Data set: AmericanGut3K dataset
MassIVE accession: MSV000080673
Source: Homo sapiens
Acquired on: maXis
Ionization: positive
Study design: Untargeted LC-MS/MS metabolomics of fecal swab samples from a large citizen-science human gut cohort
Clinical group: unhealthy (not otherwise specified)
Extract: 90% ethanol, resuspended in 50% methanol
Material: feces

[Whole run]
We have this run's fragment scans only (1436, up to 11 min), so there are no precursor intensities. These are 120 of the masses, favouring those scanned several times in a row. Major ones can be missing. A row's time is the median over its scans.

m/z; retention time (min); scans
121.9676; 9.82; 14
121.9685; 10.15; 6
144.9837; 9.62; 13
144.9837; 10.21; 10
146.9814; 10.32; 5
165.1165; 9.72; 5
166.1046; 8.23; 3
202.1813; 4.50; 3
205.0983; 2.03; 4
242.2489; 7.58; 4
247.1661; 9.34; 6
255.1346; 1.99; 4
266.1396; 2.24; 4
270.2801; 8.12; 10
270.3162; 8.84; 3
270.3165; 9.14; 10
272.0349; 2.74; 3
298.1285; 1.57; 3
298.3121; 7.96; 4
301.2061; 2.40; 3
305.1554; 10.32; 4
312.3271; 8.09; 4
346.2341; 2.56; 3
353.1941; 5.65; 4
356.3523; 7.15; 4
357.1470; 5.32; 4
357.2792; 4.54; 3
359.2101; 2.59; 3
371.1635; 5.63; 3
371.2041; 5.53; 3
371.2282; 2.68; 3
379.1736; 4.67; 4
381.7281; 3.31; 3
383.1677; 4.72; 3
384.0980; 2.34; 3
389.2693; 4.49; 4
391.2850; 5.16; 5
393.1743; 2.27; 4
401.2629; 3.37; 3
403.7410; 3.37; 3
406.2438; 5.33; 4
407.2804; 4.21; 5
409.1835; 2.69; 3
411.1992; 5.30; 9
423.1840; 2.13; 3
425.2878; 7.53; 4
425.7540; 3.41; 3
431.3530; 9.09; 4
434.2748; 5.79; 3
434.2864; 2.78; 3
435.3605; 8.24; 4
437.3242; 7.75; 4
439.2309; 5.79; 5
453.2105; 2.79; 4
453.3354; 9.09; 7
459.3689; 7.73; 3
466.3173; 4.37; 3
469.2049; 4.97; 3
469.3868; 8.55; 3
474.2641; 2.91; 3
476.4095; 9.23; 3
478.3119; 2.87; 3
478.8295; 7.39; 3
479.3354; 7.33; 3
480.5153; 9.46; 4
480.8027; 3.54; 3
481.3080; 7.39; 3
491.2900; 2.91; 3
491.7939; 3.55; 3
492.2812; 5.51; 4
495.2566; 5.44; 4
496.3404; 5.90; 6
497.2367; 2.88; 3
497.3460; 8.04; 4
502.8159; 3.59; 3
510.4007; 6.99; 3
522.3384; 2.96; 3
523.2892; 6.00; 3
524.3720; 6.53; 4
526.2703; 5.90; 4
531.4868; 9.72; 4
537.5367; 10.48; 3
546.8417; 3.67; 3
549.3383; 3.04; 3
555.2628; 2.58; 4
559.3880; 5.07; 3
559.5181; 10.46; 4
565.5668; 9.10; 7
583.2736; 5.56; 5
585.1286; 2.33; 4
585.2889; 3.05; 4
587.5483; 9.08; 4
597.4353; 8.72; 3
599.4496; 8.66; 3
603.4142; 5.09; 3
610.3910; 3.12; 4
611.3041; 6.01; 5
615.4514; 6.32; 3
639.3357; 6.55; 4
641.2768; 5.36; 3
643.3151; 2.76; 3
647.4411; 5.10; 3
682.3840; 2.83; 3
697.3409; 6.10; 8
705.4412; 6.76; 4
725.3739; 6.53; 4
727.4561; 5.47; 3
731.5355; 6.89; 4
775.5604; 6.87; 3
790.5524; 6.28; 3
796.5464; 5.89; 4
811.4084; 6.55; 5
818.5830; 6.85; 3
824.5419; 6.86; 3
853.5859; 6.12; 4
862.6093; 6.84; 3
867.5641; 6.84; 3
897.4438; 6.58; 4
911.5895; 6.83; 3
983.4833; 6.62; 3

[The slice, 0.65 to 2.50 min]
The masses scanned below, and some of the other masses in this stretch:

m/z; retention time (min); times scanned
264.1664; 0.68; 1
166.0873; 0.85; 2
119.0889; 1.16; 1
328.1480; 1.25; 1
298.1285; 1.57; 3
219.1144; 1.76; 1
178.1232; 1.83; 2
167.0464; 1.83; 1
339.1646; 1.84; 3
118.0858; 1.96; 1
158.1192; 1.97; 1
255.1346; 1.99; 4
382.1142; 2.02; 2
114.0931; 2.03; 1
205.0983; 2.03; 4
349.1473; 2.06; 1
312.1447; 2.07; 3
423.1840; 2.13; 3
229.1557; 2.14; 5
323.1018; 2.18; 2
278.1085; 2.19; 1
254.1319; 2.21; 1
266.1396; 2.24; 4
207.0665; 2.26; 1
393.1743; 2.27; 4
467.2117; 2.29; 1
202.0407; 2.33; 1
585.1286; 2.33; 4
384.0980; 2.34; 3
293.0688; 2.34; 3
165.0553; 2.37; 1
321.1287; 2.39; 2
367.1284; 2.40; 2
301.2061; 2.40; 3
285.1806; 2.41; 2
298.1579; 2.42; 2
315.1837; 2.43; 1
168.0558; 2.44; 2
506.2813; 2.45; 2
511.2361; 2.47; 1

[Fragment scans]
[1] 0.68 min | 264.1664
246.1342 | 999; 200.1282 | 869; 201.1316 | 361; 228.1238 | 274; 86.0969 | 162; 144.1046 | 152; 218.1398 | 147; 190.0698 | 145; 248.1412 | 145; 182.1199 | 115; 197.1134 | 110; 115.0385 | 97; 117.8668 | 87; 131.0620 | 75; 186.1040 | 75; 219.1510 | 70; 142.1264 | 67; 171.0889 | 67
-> Unassigned.

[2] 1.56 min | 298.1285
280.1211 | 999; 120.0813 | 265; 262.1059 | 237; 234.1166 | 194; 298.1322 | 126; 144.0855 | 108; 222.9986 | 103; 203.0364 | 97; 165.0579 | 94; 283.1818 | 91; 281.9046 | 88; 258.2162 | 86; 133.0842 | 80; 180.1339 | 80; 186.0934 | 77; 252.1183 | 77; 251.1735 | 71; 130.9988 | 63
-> Tentative composition C14H20NO6+. A better scan would help confirm this.

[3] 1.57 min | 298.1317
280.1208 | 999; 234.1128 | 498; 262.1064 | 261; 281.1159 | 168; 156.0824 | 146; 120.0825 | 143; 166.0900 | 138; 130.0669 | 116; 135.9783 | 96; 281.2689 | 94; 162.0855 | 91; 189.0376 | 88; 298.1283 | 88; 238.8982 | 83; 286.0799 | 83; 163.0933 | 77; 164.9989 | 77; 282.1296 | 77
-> Mass differences fit H2O to 280.1208, C5H8O4 to 166.0900.

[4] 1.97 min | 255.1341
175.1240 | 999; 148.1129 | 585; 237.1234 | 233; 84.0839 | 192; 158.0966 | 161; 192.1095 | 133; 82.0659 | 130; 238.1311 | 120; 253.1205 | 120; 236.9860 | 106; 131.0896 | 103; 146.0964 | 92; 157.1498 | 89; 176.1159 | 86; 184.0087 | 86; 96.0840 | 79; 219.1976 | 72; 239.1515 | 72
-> The ion is C12H19N2O4+. A better scan would help confirm this.

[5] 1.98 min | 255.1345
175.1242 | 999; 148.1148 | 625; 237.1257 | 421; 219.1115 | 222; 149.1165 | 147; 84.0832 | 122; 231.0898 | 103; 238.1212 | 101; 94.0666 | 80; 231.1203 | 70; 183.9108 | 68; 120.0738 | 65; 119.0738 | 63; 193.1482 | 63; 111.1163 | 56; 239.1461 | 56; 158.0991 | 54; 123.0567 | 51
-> The ion is C12H19N2O4+. A better scan would help confirm this.

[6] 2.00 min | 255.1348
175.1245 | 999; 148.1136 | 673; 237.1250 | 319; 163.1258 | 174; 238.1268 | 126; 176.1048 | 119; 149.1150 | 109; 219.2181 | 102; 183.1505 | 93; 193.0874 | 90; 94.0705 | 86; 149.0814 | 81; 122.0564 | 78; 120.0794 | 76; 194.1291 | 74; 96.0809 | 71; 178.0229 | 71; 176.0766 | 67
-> The ion is C12H19N2O4+. A better scan would help confirm this.

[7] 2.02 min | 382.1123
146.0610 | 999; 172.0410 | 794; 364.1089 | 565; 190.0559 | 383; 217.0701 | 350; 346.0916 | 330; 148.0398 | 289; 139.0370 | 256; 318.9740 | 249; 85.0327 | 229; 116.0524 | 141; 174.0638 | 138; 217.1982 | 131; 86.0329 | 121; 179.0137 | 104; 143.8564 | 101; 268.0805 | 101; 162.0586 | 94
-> Mass differences fit 2 H2O to 346.0916.

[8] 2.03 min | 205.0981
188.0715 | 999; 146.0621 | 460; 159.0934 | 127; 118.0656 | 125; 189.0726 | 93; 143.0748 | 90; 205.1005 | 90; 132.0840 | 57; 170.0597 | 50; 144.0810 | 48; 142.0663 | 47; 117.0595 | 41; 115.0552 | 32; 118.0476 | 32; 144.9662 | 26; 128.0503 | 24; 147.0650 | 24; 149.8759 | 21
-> Tentative composition C11H13N2O2+. A better scan would help confirm this.

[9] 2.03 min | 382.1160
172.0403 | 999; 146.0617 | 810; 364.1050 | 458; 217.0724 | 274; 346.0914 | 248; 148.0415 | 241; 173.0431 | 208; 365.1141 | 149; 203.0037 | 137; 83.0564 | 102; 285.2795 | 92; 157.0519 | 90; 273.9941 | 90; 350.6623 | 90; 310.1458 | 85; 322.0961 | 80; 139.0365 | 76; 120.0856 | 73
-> Mass differences fit H2O to 364.1050.

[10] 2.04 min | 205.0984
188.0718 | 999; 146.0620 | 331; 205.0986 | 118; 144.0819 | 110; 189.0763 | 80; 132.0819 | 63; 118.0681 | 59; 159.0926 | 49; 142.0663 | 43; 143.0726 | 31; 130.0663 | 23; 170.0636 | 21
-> Tentative composition C11H13N2O2+. A better scan would help confirm this.

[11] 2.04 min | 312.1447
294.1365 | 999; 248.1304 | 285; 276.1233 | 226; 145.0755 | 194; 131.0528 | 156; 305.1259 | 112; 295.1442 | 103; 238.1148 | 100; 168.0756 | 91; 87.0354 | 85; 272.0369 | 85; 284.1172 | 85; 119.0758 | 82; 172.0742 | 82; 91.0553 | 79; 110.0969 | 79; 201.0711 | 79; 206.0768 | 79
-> The ion is C15H22NO6+. A better scan would help confirm this.

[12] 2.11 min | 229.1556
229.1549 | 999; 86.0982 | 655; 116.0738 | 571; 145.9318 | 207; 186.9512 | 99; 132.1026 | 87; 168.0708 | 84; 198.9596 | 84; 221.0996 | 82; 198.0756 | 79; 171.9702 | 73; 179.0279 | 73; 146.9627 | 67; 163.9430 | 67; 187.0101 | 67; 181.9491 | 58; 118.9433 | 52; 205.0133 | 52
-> The ion is C11H21N2O3+. A better scan would help confirm this. Much of the strong signal is not assigned to this ion.

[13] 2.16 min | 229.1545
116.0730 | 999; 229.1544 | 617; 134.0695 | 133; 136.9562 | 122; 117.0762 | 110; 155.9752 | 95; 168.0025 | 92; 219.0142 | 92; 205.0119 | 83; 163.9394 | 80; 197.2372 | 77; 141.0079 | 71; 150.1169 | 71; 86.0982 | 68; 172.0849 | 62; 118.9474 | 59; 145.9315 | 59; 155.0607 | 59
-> C11H21N2O3+; most likely C11H20N2O3 as [M+H]+. No structure assigned. Much of the strong signal is not assigned to this ion.

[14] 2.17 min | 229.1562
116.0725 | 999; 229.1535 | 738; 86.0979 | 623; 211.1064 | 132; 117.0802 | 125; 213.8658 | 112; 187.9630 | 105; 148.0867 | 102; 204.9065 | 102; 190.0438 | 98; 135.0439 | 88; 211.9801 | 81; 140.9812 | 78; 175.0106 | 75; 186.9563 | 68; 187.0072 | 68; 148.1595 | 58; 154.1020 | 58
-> The ion is C11H21N2O3+. A better scan would help confirm this. Much of the strong signal is not assigned to this ion.

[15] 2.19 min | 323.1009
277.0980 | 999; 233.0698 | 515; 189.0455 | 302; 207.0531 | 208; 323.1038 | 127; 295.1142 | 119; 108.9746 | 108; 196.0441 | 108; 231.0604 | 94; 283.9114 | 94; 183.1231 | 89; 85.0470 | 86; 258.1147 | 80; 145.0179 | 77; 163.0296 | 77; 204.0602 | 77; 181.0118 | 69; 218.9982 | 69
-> Tentative composition C18H15N2O4+. A better scan would help confirm this. Confidence 0.76.
Peak assignments: m/z 207.0531 C10H9NO4+• | m/z 233.0698 C15H9N2O+ | m/z 277.0980 C17H13N2O2+ | m/z 323.1038 precursor

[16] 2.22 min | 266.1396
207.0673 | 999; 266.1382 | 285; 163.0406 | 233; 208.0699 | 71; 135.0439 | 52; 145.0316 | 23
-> The ion is C14H20NO4+. A better scan would help confirm this. Much of the strong signal is not assigned to this ion.

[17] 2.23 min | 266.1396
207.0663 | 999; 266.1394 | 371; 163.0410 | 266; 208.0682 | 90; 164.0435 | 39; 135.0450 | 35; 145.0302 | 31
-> Tentative composition C14H20NO4+. A better scan would help confirm this.

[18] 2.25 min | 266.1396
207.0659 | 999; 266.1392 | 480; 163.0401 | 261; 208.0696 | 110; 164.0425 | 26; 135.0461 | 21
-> Tentative composition C14H20NO4+. Confidence 0.78. Likely class: Carboxylic acids and derivatives. A better scan would help confirm this.
Peak assignments: m/z 207.0659 C11H11O4+ | m/z 266.1392 precursor

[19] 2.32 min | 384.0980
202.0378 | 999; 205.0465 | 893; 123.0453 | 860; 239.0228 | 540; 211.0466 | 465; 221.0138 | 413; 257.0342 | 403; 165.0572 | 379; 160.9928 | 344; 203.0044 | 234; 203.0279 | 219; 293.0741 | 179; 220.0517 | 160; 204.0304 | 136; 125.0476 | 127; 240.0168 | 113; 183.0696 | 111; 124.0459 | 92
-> Tentative formulas, best first: C17H17F3N3O2S+, score 0.49.

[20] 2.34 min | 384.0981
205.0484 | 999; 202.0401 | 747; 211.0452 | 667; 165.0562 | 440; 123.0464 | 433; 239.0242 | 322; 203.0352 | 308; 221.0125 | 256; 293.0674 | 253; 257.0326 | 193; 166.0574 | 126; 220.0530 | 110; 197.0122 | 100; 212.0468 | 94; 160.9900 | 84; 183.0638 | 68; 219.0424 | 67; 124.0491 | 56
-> Unknown.

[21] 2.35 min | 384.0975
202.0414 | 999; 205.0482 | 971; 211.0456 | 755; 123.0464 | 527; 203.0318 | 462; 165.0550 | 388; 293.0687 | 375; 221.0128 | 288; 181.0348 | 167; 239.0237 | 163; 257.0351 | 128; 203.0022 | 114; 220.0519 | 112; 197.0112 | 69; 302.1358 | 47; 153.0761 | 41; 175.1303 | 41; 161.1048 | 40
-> No confident match or formula.

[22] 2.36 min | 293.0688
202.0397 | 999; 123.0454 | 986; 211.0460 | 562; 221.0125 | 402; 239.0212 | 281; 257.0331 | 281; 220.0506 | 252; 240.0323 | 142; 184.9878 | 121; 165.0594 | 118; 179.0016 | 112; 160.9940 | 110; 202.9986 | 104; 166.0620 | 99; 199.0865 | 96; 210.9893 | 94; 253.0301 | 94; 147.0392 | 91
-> Unknown.

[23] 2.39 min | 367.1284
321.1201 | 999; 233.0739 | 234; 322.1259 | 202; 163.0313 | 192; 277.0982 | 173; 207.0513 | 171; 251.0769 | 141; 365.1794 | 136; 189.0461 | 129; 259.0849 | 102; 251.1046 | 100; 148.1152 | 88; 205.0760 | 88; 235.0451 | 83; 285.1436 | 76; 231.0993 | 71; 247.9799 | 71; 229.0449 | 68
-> Tentative composition C20H19N2O5+. A better scan would help confirm this.

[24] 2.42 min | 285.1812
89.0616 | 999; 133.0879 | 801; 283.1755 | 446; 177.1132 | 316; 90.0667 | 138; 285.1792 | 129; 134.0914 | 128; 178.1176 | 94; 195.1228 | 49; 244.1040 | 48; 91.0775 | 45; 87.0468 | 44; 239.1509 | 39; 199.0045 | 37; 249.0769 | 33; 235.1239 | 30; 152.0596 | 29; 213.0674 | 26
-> Tentative composition C14H25N2O4+. This ion alone may not settle the call.

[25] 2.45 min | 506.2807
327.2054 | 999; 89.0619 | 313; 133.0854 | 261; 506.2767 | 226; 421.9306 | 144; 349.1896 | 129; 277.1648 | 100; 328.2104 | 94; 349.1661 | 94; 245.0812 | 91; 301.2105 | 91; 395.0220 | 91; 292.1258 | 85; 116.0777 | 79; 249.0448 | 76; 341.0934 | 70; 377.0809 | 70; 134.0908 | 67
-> The ion is C20H44NO13+. Confidence 0.90. Likely class: Organooxygen compounds. A better scan would help confirm this.
Peak assignments: m/z 245.0812 C14H13O4+ | m/z 277.1648 C13H25O6+ | m/z 327.2054 C17H29NO5+• | m/z 506.2767 precursor

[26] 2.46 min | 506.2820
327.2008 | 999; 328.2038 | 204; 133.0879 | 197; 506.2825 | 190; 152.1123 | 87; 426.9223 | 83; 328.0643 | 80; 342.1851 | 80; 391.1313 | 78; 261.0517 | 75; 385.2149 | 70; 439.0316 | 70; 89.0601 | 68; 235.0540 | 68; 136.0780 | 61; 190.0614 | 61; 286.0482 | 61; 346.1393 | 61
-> C20H44NO13+; most likely C20H40O13 as [M+NH4]+. No structure assigned. Confidence 0.84. Likely class: Organooxygen compounds. A better scan would help confirm this.
Peak assignments: m/z 89.0601 C4H9O2+ | m/z 327.2008 C14H31O8+ | m/z 506.2825 precursor
Structure candidates for C20H40O13 [M+NH4]+, most likely first: 0.16 OCCOCCOCCOCCOCCOCCOCCOC1OC(CO)C(O)C(O)C1O (in silico) | 0.84 none of these

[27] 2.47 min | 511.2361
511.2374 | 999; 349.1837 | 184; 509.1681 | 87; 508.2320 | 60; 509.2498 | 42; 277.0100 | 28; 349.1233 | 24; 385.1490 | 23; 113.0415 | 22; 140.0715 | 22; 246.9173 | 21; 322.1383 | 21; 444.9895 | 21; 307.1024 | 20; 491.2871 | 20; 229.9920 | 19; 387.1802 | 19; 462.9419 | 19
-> Elutes with scan 26, and the two masses fit one molecule, C20H40O13, as [M+NH4]+ there and [M+Na]+ here. So this ion is probably C20H40NaO13+.

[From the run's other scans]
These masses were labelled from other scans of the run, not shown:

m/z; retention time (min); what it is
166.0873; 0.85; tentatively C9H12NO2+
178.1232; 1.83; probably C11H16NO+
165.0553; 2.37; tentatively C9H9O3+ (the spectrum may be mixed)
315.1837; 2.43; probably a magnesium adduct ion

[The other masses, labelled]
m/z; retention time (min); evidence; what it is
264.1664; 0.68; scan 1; unlabelled
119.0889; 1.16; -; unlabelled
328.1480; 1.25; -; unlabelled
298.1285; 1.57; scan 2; tentatively C14H20NO6+
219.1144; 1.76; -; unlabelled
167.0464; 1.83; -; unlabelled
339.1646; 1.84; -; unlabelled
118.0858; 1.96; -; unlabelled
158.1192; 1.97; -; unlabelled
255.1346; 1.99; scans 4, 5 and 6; probably C12H19N2O4+
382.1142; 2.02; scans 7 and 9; unlabelled
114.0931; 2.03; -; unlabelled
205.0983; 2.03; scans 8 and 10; tentatively C11H13N2O2+
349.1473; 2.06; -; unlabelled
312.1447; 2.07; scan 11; probably C15H22NO6+
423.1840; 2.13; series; probably an ethoxylated polymer, one of a series with steps of C2H4O
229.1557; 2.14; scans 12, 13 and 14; probably C11H20N2O3 [M+H]+ (the spectrum may be mixed)
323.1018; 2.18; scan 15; tentatively C18H15N2O4+
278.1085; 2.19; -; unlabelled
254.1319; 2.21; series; probably an ethoxylated polymer, one of a series with steps of C2H4O
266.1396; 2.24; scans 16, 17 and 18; probably C14H20NO4+ (the spectrum may be mixed)
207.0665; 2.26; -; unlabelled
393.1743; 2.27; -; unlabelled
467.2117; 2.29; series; probably an ethoxylated polymer, one of a series with steps of C2H4O
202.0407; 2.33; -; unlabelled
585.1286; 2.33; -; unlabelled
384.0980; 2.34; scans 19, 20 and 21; unlabelled
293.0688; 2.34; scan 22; unlabelled
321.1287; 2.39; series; probably an ethoxylated polymer, one of a series with steps of C2H4O
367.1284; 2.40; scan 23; tentatively C20H19N2O5+
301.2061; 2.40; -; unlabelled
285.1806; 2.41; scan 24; tentatively C14H25N2O4+
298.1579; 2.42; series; probably an ethoxylated polymer, one of a series with steps of C2H4O
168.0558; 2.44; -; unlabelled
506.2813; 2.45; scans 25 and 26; probably C20H40O13 [M+NH4]+
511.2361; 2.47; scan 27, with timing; probably [M+Na]+ of the molecule that gives 506.2813 (C20H40O13)

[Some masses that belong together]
- At 2.45 min, 2 masses probably come from one molecule, C20H40O13: 506.2813 [M+NH4]+ and 511.2361 [M+Na]+.